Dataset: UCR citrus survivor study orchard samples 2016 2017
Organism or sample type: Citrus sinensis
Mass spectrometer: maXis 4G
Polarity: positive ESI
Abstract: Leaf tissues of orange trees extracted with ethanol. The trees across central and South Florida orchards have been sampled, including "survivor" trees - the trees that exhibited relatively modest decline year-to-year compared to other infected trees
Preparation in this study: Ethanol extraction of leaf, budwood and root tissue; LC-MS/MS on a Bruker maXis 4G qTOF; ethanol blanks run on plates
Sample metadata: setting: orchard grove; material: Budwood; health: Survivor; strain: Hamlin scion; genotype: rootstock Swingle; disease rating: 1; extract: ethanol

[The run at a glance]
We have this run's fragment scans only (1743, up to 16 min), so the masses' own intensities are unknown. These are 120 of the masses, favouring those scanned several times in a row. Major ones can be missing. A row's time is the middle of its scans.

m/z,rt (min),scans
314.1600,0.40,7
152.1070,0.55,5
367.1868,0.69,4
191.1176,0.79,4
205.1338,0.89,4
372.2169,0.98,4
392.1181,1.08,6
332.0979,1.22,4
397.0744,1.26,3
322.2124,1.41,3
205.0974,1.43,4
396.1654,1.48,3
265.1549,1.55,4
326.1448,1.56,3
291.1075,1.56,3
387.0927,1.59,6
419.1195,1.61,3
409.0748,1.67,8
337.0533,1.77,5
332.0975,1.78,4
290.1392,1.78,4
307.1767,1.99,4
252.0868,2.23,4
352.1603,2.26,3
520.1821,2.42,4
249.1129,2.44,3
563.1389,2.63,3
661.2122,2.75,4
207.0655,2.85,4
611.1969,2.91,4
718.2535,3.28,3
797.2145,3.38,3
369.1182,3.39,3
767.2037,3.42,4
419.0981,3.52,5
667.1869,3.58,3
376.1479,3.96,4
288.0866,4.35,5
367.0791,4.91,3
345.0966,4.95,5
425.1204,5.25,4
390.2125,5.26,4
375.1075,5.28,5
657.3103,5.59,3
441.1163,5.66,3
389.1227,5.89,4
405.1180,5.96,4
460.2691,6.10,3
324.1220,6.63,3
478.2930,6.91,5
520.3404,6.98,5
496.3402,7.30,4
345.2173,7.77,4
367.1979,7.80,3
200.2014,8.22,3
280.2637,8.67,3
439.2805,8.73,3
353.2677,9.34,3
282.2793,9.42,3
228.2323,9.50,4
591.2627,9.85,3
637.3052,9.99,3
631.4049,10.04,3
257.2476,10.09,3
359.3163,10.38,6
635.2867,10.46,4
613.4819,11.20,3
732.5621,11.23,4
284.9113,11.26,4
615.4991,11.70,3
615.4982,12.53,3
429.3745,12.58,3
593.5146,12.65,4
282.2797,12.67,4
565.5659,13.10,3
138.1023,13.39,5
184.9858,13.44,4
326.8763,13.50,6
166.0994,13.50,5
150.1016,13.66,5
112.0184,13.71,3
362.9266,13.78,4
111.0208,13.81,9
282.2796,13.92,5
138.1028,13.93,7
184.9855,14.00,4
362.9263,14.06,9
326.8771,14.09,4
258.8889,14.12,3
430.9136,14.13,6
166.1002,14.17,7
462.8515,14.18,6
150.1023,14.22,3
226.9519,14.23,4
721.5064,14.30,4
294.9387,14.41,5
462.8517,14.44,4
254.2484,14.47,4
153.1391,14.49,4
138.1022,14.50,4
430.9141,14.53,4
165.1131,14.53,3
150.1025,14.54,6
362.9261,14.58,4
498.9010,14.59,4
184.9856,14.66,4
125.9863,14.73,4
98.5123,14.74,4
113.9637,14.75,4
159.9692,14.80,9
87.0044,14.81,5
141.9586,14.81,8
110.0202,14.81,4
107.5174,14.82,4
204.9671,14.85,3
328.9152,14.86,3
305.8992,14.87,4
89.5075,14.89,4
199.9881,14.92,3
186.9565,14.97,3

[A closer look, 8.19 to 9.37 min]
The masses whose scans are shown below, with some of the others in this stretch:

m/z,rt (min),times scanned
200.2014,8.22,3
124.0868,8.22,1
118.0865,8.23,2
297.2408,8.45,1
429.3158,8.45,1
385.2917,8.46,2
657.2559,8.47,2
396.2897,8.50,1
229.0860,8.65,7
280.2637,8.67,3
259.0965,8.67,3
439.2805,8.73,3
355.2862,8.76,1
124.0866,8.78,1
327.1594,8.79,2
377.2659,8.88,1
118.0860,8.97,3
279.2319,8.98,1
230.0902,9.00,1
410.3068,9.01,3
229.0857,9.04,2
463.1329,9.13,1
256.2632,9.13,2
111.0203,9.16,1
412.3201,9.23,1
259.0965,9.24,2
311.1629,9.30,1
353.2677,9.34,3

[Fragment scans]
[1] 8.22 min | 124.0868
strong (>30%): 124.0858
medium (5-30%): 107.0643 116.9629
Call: Composition C6H10N3+; not identified further. A better scan would help confirm this.

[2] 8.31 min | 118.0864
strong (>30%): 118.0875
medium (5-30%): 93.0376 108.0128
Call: Composition C5H12NO2+; not identified further. A better scan would help confirm this.

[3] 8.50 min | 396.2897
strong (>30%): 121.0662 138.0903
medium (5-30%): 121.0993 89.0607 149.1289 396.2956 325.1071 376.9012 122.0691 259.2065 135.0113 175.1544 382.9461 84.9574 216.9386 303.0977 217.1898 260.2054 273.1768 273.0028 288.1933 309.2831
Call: Ion formula probably C26H38NO2+. Much of the strong signal is not assigned to this ion.

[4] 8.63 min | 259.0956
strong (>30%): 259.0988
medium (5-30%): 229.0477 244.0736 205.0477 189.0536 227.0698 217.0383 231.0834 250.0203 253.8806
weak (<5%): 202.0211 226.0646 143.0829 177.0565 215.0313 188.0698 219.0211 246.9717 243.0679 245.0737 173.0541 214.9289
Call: Neutral losses: CH4O to 227.0698. Ranked ion formulas (unconfirmed): C15H15O4+, score 0.58. If right, neutral C15H14O4, [M+H]+. If C15H15O4+: assigned product ions: 229.0477 C13H9O4+, 227.0698 C14H11O3+, 205.0477 C11H9O4+, 189.0536 C11H9O3+. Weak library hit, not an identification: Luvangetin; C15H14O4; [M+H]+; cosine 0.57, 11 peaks.

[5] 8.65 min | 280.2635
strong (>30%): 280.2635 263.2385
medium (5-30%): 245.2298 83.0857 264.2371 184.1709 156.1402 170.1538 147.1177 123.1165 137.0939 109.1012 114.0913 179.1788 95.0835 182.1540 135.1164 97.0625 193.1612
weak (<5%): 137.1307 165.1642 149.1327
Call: A weak lead: FA 18:2 amide, C18H33NO, [M+H]+.
Assigned peaks:
- 83.0857: C6H11+
- 109.1012: C8H13+
- 114.0913: C6H12NO+
- 123.1165: C9H15+
- 135.1164: C10H15+
- 147.1177: C11H15+
- 149.1327: C11H17+
- 165.1642: C12H21+
- 170.1538: C10H20NO+
- 179.1788: C13H23+
- 182.1540: C11H20NO+ loss of C7H14
- 184.1709: C11H22NO+ loss of C7H12
- 263.2385: C18H31O+ loss of NH3
- 280.2635: precursor

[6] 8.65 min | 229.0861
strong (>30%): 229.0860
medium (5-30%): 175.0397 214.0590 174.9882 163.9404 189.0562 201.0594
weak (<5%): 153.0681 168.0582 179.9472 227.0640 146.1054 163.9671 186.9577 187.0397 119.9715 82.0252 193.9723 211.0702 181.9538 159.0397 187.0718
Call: Composition C14H13O3+; not identified further.

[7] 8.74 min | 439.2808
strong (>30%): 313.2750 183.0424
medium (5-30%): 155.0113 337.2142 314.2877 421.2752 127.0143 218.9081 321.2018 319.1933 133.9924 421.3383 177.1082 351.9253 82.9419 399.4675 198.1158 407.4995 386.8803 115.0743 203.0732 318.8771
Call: Ion formula probably C21H44O7P+. Class: Glycerophospholipids.
Possible structures for C21H43O7P [M+H]+ (probability):
- CCCCCCCCCCCCCCCC(=O)OCC(O)COP(=O)(O)OCC 38%
- CCCCCCCCCCCCCCCC(=O)OCC(O)COP(=O)(OC)OC 23%
- other 39%
Assigned peaks:
- 115.0743: C6H11O2+
- 127.0143: C2H8O4P+
- 313.2750: C19H37O3+
- 337.2142: C16H34O5P+

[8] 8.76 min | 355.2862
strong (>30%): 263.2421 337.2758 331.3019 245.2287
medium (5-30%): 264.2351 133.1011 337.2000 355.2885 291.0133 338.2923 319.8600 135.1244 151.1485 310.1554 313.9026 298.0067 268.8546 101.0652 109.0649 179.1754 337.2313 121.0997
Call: Ion formula probably C21H39O4+. Much of the strong signal is not assigned to this ion.

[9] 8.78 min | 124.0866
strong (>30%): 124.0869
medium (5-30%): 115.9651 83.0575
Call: Ion formula probably C6H10N3+. A better scan would help confirm this.

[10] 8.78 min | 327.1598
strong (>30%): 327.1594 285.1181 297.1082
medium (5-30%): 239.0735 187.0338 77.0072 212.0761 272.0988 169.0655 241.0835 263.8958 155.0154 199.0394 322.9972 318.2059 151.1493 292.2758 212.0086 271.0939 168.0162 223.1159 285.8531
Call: Ion formula probably C20H23O4+. Much of the strong signal is not assigned to this ion.

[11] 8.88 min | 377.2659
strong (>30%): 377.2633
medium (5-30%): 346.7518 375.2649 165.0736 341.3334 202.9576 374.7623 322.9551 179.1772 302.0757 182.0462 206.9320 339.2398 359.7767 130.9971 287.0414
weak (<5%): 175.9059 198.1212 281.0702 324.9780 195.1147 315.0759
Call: Ion formula probably C21H38NaO4+. Another ion of the same compound would help confirm this.

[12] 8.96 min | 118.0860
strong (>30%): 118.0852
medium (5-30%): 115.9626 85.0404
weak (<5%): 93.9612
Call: Composition C5H12NO2+; not identified further.

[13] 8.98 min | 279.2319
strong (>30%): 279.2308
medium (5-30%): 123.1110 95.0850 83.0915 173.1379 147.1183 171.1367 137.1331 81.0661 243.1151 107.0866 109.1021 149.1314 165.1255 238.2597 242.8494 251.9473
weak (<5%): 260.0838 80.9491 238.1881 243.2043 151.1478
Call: Ion C18H31O2+, likely [M+H]+ of C18H30O2; structure open.

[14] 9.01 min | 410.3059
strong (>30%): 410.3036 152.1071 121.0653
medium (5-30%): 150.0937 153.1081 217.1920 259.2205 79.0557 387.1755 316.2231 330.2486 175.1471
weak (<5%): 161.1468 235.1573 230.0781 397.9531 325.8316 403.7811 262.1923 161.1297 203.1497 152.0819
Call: Ion formula probably C27H40NO2+.
Possible structures for C27H39NO2 [M+H]+ (probability):
- COc1ccc(CN(CCC2(Cc3ccccc3)CCOC(C)(C)C2)C(C)C)cc1 14%
- CCCN(CCC(c1ccccc1)C1CCOC(C)(C)C1)Cc1ccc(OC)cc1 9%
- other 77%
Assigned peaks:
- 121.0653: C8H9O+
- 152.1071: C9H14NO+
- 175.1471: C13H19+
- 410.3036: precursor

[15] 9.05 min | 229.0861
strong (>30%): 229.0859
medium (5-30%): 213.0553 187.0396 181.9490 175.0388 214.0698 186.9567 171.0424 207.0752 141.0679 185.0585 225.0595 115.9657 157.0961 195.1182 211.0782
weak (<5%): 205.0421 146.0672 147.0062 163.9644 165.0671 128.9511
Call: Composition C14H13O3+; not identified further.

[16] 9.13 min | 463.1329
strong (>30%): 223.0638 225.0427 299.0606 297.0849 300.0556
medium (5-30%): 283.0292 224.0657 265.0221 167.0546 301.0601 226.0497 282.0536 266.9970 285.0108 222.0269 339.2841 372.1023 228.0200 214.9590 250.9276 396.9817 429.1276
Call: Likely siloxane background ion.

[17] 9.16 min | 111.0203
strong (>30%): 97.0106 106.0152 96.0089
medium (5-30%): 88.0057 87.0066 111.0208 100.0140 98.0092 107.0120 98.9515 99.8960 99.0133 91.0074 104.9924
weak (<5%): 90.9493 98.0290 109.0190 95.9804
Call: Low-mass fragments fit 96.0089 C4H2NO2+.

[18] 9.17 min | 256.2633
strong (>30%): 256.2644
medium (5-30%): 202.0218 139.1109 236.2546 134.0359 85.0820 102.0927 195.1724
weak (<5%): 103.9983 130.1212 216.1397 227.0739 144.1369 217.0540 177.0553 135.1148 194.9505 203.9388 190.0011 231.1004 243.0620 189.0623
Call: Ion formula probably C16H34NO+.

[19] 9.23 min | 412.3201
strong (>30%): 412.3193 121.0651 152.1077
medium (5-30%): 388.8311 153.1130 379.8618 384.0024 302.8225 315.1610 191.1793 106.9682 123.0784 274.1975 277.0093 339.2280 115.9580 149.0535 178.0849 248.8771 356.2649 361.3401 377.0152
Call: Ion formula probably C27H42NO2+.

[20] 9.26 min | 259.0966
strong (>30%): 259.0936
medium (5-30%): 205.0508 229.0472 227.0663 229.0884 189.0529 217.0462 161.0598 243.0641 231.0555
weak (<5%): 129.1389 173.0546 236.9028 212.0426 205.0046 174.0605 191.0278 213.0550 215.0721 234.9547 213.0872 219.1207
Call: Ion C15H15O4+, likely [M+H]+ of C15H14O4; structure open.

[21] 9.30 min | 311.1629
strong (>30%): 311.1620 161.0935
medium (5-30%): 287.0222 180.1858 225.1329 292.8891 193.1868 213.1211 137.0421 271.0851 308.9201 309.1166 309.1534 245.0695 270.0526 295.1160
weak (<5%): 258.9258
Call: Composition C20H23O3+; not identified further. A better scan would help confirm this.

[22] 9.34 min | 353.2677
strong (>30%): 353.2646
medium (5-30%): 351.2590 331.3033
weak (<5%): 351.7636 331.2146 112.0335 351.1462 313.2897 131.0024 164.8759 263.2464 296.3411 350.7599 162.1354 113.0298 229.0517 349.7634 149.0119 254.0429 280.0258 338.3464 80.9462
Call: Composition C19H38NaO4+; not identified further. Another ion of the same compound would help confirm this.

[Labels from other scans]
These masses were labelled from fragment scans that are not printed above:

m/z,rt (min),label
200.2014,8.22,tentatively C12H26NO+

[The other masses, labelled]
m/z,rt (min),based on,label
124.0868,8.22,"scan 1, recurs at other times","probably C6H10N3+ (perhaps background, or a peak's tail)"
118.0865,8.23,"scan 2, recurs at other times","probably C5H12NO2+ (perhaps background, or a peak's tail)"
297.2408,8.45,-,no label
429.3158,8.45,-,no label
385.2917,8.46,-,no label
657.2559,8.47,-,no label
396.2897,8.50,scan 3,tentatively C26H38NO2+ (the spectrum may be mixed)
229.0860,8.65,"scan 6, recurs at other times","probably C14H13O3+ (perhaps background, or a peak's tail)"
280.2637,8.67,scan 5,"tentatively FA 18:2 amide, C18H33NO [M+H]+"
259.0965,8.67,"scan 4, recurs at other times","no label (perhaps background, or a peak's tail)"
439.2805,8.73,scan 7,tentatively C21H44O7P+
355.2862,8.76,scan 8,tentatively C21H39O4+ (the spectrum may be mixed)
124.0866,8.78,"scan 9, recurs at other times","tentatively C6H10N3+ (perhaps background, or a peak's tail)"
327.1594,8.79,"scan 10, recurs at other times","tentatively C20H23O4+ (the spectrum may be mixed) (perhaps background, or a peak's tail)"
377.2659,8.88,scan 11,tentatively C21H38NaO4+
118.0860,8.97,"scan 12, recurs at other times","probably C5H12NO2+ (perhaps background, or a peak's tail)"
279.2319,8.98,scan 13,probably C18H30O2 [M+H]+
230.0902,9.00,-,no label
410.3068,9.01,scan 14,tentatively C27H40NO2+
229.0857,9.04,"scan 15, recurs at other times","probably C14H13O3+ (perhaps background, or a peak's tail)"
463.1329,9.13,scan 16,probably a siloxane background ion
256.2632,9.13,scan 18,tentatively C16H34NO+
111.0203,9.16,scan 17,no label
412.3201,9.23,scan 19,tentatively C27H42NO2+
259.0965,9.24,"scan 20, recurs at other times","probably C15H14O4 [M+H]+ (perhaps background, or a peak's tail)"
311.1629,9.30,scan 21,probably C20H23O3+
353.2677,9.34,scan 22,probably C19H38NaO4+